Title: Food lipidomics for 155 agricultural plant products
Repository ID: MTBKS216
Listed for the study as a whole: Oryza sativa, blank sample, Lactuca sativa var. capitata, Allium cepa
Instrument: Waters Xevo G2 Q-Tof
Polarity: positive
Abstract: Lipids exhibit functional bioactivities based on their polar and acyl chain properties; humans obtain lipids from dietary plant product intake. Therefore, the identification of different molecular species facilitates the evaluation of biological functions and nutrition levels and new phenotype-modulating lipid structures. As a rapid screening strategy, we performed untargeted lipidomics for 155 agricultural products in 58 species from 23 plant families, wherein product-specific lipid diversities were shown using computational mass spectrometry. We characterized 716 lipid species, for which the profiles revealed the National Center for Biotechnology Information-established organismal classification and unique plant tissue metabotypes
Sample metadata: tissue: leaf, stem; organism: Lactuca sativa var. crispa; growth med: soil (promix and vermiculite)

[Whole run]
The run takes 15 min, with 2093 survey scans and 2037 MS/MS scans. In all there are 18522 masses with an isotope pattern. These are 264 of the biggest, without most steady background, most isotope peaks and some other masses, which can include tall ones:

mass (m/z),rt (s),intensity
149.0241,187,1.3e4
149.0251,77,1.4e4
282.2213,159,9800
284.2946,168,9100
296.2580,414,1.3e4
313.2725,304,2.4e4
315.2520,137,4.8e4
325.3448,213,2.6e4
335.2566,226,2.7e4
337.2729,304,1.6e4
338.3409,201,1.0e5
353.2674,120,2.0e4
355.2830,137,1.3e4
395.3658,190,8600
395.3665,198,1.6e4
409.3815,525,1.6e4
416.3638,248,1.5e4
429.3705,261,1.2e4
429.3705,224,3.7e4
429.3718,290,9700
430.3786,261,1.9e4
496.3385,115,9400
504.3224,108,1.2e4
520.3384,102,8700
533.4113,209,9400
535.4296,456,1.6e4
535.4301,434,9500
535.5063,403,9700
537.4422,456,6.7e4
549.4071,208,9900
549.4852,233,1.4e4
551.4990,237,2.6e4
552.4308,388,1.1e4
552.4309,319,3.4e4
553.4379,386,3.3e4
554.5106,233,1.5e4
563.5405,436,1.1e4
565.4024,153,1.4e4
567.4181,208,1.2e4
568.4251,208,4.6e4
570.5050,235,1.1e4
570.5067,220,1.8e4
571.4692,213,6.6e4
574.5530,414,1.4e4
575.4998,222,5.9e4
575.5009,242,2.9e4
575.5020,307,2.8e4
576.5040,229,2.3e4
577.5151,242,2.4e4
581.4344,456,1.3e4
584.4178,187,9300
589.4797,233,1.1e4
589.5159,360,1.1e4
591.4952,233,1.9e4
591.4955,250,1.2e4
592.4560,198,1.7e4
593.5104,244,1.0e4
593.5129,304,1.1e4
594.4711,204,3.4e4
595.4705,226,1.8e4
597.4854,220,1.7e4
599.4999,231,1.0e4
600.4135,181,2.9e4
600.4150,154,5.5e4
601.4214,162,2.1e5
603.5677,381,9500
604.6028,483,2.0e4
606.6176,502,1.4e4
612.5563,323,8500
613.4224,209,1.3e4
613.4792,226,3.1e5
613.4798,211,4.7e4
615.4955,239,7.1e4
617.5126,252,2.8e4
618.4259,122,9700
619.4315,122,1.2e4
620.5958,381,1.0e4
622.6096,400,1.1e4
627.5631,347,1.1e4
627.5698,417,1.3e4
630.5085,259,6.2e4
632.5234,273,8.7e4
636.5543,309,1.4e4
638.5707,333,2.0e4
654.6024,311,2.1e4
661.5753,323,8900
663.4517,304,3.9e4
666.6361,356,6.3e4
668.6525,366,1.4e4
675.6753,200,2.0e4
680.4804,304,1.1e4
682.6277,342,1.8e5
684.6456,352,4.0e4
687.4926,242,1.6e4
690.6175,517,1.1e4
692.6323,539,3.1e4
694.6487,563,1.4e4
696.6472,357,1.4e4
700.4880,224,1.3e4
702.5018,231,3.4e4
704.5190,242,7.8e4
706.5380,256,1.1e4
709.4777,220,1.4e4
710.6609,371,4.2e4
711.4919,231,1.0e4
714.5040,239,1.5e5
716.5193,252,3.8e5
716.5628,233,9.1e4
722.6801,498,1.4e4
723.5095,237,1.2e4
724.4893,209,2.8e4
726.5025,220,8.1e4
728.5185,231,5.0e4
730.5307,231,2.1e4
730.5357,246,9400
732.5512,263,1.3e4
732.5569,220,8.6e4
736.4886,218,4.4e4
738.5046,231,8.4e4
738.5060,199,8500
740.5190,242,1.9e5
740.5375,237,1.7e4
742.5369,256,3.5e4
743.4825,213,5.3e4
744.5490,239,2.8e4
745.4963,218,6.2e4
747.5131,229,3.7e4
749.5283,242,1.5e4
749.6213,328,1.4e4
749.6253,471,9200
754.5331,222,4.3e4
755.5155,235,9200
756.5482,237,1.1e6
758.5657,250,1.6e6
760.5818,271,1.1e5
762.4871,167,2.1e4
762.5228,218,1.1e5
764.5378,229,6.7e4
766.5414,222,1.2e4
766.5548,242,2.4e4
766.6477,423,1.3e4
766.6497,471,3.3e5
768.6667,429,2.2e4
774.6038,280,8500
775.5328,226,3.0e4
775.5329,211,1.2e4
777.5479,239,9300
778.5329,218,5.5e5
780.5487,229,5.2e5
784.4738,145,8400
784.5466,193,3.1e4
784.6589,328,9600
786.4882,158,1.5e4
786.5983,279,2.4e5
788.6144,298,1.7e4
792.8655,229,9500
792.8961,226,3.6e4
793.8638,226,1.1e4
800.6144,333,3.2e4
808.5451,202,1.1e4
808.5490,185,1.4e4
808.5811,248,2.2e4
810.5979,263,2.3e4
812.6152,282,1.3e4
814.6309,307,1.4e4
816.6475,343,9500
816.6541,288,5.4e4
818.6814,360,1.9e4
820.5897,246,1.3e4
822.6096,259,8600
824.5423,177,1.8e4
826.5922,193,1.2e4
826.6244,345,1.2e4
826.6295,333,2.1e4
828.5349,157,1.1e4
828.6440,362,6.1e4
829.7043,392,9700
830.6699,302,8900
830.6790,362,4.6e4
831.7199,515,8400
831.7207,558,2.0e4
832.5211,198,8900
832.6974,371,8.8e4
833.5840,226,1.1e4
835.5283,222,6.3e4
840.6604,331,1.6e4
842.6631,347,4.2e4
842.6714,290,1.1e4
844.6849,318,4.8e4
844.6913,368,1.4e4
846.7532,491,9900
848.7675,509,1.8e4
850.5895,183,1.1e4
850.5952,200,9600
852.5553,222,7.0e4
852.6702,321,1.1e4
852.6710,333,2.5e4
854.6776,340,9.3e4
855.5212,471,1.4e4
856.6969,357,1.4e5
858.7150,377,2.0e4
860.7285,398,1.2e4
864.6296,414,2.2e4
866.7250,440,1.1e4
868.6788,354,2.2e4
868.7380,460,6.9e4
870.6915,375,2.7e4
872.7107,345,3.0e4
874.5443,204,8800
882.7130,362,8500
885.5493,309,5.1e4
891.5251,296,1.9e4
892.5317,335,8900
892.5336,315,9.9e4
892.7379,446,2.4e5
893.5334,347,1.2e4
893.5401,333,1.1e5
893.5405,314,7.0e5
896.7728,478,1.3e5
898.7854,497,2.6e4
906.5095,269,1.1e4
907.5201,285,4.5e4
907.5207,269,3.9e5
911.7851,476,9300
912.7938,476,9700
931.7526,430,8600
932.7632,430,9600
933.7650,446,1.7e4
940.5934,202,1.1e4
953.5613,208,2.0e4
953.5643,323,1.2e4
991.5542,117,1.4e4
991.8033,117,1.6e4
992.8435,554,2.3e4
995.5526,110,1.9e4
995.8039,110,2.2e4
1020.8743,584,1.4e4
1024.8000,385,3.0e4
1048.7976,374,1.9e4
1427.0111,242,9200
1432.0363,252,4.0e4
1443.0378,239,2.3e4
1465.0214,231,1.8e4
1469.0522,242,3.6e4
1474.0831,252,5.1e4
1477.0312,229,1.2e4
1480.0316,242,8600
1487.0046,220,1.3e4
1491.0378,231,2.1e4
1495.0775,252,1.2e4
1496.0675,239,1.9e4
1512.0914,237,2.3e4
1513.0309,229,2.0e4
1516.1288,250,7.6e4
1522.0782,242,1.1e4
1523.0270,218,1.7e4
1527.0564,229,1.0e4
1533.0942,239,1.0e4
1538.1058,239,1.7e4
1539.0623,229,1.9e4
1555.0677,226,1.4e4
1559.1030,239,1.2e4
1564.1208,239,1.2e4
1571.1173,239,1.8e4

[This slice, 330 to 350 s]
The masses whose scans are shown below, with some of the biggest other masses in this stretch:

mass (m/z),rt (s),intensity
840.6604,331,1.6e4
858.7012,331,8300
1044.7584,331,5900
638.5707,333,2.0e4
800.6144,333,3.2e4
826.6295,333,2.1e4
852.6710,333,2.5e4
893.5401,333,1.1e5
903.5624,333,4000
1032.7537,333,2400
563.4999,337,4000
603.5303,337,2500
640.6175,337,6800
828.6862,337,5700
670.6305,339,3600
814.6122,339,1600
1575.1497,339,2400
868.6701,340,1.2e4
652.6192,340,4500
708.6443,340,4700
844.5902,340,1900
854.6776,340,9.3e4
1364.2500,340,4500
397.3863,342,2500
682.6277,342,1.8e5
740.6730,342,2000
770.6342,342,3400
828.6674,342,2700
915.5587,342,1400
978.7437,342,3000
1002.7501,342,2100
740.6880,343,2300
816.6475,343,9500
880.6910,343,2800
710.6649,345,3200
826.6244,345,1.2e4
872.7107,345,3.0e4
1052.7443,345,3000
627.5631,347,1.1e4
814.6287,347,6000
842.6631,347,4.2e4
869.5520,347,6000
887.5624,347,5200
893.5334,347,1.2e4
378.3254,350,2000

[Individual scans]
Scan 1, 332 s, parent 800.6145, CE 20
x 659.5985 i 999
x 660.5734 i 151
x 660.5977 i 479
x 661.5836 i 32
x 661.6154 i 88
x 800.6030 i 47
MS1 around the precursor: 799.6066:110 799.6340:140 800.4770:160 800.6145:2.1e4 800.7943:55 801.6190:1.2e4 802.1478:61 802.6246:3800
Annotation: [M+H]+ of PE 40:2, C45H86NO8P (rule-based lipid annotation).
Peak assignments: 659.5985 C43H79O4+ | 661.6154 C43H81O4+

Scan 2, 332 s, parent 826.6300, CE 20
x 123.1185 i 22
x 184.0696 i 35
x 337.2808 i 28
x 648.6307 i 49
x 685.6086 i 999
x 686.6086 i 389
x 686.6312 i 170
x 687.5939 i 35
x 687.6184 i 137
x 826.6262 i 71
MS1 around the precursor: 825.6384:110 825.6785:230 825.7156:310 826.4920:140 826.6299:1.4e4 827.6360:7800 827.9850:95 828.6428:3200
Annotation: Lipid: PE 42:3 (C47H88NO8P, [M+H]+).
Peak assignments: 648.6307 C42H82NO3+ | 686.6086 C44H80NO4+ | 826.6262 precursor

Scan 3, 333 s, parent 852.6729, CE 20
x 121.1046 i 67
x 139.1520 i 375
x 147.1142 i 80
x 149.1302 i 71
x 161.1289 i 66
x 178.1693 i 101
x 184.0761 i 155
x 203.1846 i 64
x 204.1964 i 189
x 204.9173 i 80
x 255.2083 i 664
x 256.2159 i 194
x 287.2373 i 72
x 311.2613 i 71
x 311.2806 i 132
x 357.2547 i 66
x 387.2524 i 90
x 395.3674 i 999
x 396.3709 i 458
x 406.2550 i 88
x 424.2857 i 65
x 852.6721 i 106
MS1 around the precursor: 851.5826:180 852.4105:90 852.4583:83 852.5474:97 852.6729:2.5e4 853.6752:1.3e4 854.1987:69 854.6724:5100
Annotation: C53H90NO7+; most likely C53H86O7 as [M+NH4]+. No structure assigned. Confidence 0.80. Likely class: Steroids and steroid derivatives.
Peak assignments: 184.0761 C12H10NO+ | 204.1964 C11H26NO2+ | 255.2083 C19H27+ | 287.2373 C20H31O+ | 357.2547 C27H33+ | 387.2524 C24H35O4+ | 395.3674 C29H47+ | 424.2857 C27H38NO3+ | 852.6721 precursor
Candidates for C53H86O7 [M+NH4]+, with the chance of each: 18:3-Glc-Stigmasterol, CCC=CCC=CCC=CCCCCCCCC(=O)OCC1OC(OC2CCC3(C)C(=CCC4C3CCC3(C)C(C(C)C=CC(CC)C(C)C)CCC43)C2)C(O)C(O)C1O, p=0.10 | CCC=CCC=CCC=CCC=CCCCCC(=O)OCC1OC(OC2CCC3(C)C(=CCC4C3CCC3(C)C(C(C)CCC(CC)C(C)C)CCC43)C2)C(O)C(O)C1O, p=0.04 | none of these, p=0.86

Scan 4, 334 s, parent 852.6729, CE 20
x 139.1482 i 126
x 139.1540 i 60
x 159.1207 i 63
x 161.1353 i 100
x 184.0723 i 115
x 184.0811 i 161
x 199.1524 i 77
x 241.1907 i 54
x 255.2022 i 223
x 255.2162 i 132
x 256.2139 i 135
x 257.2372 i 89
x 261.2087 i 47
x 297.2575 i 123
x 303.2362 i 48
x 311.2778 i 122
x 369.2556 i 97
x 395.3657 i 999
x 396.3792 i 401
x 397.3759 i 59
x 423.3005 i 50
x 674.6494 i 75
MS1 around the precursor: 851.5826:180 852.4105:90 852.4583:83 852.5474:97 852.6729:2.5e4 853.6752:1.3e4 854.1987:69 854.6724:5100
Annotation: C53H90NO7+; most likely C53H86O7 as [M+NH4]+. No structure assigned. Confidence 0.75. Likely class: Steroids and steroid derivatives.
Peak assignments: 139.1482 C10H19+ | 184.0811 C5H14NO6+ | 297.2575 C22H33+ | 369.2556 C28H33+ | 395.3657 C29H47+ | 423.3005 C32H39+ | 674.6494 C44H84NO3+
Candidates for C53H86O7 [M+NH4]+, with the chance of each: 18:3-Glc-Stigmasterol, CCC=CCC=CCC=CCCCCCCCC(=O)OCC1OC(OC2CCC3(C)C(=CCC4C3CCC3(C)C(C(C)C=CC(CC)C(C)C)CCC43)C2)C(O)C(O)C1O, p=0.07 | CCC=CCC=CCC=CCC=CCCCCC(=O)OCC1OC(OC2CCC3(C)C(=CCC4C3CCC3(C)C(C(C)CCC(CC)C(C)C)CCC43)C2)C(O)C(O)C1O, p=0.06 | none of these, p=0.87

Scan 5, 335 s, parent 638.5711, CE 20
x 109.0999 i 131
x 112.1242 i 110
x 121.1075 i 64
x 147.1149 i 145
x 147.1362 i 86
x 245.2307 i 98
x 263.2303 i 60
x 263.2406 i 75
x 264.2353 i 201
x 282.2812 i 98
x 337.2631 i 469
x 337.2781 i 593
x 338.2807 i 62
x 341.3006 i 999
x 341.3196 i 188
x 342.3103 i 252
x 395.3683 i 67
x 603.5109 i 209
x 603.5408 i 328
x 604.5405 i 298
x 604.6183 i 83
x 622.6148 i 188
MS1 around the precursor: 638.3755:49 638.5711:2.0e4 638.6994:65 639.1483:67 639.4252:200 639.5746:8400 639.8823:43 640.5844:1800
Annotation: Ion formula C39H76NO5+; adduct and structure open. Confidence 0.96. Likely class: Glycerolipids.
Peak assignments: 109.0999 C8H13+ | 282.2812 C18H36NO+ | 341.3196 C25H41+ | 603.5408 C39H71O4+ (H2O + NH3 lost)

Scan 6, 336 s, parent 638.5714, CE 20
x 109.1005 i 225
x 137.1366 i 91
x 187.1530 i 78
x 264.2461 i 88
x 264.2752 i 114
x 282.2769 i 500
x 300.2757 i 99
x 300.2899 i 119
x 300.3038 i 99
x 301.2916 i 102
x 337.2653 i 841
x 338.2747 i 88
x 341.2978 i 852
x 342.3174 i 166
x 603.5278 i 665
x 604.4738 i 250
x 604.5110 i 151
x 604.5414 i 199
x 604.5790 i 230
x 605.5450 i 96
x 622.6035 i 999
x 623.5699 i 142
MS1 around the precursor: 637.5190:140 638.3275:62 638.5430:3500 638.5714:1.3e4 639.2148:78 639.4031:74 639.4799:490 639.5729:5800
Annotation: Best ion formula, uncertain: C39H76NO5+. Some main peaks are unassigned, so the spectrum may be mixed.

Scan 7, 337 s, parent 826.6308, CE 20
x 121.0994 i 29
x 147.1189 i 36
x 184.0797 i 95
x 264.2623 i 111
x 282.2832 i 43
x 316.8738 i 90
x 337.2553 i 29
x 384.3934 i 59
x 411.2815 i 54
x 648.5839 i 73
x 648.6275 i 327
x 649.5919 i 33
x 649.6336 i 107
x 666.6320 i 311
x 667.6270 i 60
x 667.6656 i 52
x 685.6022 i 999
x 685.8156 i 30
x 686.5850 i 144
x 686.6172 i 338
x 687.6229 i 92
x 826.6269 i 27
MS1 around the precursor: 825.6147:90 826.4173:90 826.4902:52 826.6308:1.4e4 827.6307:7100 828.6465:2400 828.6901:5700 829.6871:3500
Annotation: Probably PE 42:3, C47H88NO8P, as [M+H]+. Confidence 0.75.
Peak assignments: 648.6275 C42H82NO3+ | 667.6656 C43H87O4+ | 686.5850 C40H81NO5P+ | 686.6172 C41H85NO4P+ | 826.6269 precursor

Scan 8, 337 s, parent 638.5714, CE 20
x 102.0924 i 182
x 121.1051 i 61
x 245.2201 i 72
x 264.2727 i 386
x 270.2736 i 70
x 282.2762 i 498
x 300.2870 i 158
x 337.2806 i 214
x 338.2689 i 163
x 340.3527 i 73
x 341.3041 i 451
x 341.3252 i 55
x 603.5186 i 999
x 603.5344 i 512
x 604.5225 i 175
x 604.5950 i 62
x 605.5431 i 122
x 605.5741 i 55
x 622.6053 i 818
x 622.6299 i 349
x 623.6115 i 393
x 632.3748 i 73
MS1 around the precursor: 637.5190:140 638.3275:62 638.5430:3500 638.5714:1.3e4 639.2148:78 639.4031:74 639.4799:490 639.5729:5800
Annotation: Best ion formula, uncertain: C39H76NO5+. Some main peaks are unassigned, so the spectrum may be mixed.

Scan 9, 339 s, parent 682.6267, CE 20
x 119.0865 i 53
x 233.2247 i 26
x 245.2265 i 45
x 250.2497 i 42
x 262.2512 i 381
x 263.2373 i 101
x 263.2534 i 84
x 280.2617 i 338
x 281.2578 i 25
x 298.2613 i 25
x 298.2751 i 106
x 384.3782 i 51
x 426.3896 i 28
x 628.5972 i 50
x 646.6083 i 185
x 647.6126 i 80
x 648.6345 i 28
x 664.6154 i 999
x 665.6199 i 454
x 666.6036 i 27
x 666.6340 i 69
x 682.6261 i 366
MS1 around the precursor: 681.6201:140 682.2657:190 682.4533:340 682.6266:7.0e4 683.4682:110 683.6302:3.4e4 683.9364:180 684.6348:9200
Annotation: Ion formula C42H84NO5+; adduct and structure open.

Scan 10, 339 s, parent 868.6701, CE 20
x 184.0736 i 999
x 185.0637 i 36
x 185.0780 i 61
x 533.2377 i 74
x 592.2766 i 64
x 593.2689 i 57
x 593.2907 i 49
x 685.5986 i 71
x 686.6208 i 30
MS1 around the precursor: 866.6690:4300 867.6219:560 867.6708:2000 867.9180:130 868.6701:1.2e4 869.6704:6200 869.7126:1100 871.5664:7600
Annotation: Probably PC 42:3, C50H94NO8P, as [M+H]+. Confidence 0.83.
Peak assignments: 184.0736 C5H15NO4P+

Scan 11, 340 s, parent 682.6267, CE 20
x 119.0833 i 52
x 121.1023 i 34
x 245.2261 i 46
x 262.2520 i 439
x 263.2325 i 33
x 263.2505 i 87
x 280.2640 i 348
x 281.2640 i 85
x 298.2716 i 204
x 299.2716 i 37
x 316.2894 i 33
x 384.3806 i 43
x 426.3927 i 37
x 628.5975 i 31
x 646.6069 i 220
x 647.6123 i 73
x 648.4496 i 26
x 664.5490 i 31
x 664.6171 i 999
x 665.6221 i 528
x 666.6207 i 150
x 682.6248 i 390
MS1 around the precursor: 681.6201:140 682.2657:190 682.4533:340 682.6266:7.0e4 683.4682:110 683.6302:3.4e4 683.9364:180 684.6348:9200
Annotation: Ion formula C42H84NO5+; adduct and structure open.

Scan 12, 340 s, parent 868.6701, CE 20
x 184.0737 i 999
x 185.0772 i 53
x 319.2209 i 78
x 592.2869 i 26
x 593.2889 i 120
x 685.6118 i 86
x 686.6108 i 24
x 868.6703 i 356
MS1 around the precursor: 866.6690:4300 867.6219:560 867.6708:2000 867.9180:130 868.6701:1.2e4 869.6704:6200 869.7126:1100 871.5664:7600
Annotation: Probably PC 42:3, C50H94NO8P, as [M+H]+. Confidence 0.84.
Peak assignments: 184.0737 C5H15NO4P+ | 685.6118 C45H81O4+ | 868.6703 precursor

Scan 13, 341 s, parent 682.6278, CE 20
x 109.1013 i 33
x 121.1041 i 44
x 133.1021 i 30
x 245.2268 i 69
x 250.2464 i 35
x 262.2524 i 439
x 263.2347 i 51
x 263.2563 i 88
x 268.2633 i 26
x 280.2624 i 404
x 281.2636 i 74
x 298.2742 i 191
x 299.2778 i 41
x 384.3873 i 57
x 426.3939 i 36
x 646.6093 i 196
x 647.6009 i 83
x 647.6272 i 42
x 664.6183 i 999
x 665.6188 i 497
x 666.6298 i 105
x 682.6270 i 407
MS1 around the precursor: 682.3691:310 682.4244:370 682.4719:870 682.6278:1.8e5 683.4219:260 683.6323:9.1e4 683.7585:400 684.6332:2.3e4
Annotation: C42H84NO5+; most likely C42H83NO5 as [M+H]+. No structure assigned. Confidence 0.98.
Peak assignments: 245.2268 C18H29+ | 262.2524 C18H32N+ | 263.2347 C18H31O+ | 280.2624 C18H34NO+ | 298.2742 C18H36NO2+ | 384.3873 C24H50NO2+ | 646.6093 C42H80NO3+ (2 H2O lost) | 647.6009 C42H79O4+ (H2O + NH3 lost) | 664.6183 C42H82NO4+ (H2O lost) | 682.6270 precursor

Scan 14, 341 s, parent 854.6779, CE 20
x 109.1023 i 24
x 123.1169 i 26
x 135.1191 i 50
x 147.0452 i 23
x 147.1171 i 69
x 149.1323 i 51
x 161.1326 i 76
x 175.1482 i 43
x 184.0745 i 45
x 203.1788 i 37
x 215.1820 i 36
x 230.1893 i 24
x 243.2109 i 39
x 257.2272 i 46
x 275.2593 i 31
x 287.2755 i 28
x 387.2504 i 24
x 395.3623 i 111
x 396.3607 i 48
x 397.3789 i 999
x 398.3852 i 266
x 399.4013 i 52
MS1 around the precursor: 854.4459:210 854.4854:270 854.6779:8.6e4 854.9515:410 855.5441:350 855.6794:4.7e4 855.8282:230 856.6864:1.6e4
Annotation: C53H92NO7+; most likely C53H88O7 as [M+NH4]+. No structure assigned. Some main peaks are unassigned, so the spectrum may be mixed.

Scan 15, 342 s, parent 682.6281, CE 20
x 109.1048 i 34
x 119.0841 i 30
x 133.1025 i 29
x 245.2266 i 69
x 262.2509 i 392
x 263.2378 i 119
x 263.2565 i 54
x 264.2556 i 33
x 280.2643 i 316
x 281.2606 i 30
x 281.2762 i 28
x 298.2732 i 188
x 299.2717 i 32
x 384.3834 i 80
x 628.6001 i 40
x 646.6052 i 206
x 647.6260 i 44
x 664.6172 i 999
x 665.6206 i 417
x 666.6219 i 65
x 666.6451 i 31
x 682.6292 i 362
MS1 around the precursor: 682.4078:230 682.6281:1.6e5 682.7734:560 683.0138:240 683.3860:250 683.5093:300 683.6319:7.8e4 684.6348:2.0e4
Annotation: Ion formula C42H84NO5+; adduct and structure open.

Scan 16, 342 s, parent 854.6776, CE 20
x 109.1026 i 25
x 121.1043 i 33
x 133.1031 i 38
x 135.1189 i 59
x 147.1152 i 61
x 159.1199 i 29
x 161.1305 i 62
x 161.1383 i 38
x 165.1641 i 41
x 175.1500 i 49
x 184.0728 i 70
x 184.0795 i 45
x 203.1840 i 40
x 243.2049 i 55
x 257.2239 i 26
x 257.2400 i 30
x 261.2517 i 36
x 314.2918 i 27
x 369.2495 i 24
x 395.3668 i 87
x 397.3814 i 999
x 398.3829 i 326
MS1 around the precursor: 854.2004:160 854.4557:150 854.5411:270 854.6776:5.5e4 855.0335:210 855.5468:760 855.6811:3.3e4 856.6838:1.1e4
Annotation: C53H92NO7+; most likely C53H88O7 as [M+NH4]+. No structure assigned. Confidence 0.93. Likely class: Steroids and steroid derivatives. A better scan would help confirm this.
Peak assignments: 147.1152 C11H15+ | 165.1641 C12H21+ | 395.3668 C29H47+ | 397.3814 C29H49+
Candidates for C53H88O7 [M+NH4]+, with the chance of each: CCC=CCC=CCC=CCCCCCCCC(=O)OCC1OC(OC2CCC3(C)C(=CCC4C3CCC3(C)C(C(C)CCC(CC)C(C)C)CCC43)C2)C(O)C(O)C1O, p=0.26 | CCCCCCC=CCC=CCCCCCCCC(=O)OCC1OC(OC2CCC3(C)C(=CCC4C3CCC3(C)C(C(C)C=CC(C)C(C)C)CCC43)C2)C(O)C(O)C1O, p=0.04 | none of these, p=0.70

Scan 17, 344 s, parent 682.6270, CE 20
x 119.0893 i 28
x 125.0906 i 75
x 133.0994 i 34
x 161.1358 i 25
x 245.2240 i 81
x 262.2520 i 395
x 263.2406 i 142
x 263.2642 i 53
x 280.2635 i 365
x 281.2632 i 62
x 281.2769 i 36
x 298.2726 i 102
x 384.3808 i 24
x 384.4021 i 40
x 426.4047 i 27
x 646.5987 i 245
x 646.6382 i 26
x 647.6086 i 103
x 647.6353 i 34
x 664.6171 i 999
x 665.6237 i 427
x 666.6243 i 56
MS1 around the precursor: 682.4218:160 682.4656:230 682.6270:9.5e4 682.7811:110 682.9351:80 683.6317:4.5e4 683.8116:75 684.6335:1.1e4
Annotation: Best ion formula, uncertain: C42H84NO5+. A better scan would help confirm this.

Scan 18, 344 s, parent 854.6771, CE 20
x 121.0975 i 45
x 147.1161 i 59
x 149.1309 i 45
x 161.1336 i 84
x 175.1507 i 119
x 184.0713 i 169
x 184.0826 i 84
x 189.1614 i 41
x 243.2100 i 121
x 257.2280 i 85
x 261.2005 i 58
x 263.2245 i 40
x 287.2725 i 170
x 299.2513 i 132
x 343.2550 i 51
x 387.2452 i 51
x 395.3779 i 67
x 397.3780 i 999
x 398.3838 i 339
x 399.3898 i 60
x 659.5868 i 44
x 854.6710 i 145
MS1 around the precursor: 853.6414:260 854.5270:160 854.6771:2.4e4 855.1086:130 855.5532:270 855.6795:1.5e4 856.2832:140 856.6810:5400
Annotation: Best ion formula, uncertain: C53H92NO7+. Some main peaks are unassigned, so the spectrum may be mixed.

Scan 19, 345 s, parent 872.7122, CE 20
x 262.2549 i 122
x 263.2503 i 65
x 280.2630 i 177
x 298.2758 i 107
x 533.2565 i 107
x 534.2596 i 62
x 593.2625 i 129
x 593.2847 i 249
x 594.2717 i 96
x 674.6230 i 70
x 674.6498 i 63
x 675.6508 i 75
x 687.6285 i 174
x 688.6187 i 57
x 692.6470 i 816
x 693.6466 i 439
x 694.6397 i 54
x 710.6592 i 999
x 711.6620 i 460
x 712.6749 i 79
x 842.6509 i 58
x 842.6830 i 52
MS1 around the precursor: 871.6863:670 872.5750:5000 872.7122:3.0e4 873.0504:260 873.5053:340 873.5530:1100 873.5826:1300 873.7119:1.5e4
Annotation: C50H98NO10+; most likely C50H97NO10 as [M+H]+. No structure assigned. Confidence 0.95.
Peak assignments: 262.2549 C18H32N+ | 280.2630 C18H34NO+ | 298.2758 C18H36NO2+ | 674.6498 C44H84NO3+ | 694.6397 C43H84NO5+

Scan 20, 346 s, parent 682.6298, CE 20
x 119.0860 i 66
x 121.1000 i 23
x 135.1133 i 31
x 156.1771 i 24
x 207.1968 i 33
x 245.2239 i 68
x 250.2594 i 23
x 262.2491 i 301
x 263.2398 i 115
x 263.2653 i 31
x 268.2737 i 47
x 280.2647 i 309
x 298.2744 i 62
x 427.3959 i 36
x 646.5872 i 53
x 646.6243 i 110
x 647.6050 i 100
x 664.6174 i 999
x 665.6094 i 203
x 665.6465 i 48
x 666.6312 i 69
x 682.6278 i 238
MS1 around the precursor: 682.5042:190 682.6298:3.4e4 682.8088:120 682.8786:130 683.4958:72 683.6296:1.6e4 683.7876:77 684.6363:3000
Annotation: Best ion formula, uncertain: C42H84NO5+. Confidence 0.67. Likely class: Sphingolipids.
Peak assignments: 119.0860 C9H11+ | 245.2239 C18H29+ | 280.2647 C18H34NO+ | 298.2744 C18H36NO2+ | 664.6174 C42H82NO4+ (H2O lost) | 665.6094 C42H81O5+ (NH3 lost) | 682.6278 precursor

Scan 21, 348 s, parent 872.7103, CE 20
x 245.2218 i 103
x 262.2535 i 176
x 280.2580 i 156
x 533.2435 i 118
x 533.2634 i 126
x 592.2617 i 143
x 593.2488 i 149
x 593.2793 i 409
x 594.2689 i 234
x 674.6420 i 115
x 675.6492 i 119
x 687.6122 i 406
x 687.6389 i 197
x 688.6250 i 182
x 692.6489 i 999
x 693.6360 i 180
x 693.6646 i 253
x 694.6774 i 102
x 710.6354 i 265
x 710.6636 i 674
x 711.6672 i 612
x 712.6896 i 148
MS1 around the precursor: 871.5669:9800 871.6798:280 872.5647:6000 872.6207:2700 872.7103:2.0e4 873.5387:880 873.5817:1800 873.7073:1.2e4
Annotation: Best ion formula, uncertain: C50H98NO10+. Confidence 0.58.
Peak assignments: 262.2535 C18H32N+ | 674.6420 C44H84NO3+ | 675.6492 C48H83O+ | 687.6122 C41H83O7+ | 693.6360 C44H85O5+ | 694.6774 C44H88NO4+ | 710.6354 C43H84NO6+ | 710.6636 C44H88NO5+ | 711.6672 C48H87O3+ | 712.6896 C48H90NO2+

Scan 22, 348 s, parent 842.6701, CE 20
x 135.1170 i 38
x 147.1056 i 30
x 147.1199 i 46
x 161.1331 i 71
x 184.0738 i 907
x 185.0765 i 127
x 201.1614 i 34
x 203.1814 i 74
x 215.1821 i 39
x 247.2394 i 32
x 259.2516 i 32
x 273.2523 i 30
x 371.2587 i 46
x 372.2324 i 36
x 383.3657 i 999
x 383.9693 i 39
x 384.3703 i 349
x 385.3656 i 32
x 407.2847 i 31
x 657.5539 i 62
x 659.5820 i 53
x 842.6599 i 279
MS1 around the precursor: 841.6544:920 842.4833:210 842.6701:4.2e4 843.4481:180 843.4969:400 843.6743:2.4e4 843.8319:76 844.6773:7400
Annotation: C48H93NO8P+; most likely C48H92NO8P as [M+H]+. No structure assigned. Confidence 0.92. Likely class: Glycerophospholipids. A better scan would help confirm this.
Peak assignments: 161.1331 C12H17+ | 184.0738 C5H15NO4P+ | 203.1814 C15H23+ | 383.3657 C28H47+ | 842.6599 precursor

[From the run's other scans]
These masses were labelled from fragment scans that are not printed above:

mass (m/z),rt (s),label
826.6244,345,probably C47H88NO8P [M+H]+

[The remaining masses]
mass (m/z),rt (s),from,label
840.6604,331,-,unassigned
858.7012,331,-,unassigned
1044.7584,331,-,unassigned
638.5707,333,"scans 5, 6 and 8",C39H76NO5+
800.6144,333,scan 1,"PE 40:2, C45H86NO8P [M+H]+"
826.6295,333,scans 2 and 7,"PE 42:3, C47H88NO8P [M+H]+"
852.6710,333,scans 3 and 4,probably C53H86O7 [M+NH4]+
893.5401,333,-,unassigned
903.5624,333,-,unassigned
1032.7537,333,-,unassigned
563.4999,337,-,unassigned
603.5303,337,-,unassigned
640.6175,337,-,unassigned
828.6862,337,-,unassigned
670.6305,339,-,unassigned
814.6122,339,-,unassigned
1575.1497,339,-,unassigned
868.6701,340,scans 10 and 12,"likely PC 42:3, C50H94NO8P [M+H]+"
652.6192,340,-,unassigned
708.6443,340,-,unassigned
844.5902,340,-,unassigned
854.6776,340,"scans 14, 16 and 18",probably C53H88O7 [M+NH4]+ (the spectrum may be mixed)
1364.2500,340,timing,probably [2M+H]+ of the molecule that gives 682.6277 (C42H83NO5)
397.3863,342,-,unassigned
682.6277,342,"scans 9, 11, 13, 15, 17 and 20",probably C42H83NO5 [M+H]+
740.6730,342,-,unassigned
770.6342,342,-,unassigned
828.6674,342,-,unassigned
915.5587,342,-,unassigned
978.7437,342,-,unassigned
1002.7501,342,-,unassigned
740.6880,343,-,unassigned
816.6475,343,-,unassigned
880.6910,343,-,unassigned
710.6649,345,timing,probably an in-source fragment of the molecule that gives 872.7107 (C50H97NO10)
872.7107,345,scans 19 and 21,probably C50H97NO10 [M+H]+
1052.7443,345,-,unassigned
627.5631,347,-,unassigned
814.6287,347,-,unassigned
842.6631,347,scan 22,probably C48H92NO8P [M+H]+
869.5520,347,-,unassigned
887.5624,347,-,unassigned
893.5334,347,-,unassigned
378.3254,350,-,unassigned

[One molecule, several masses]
- At 342 s, 2 masses probably come from one molecule, C42H83NO5: 682.6277 [M+H]+ and 1364.2500 [2M+H]+.
- At 345 s, 2 masses probably come from one molecule, C50H97NO10: 872.7107 [M+H]+ and 710.6649 fragment.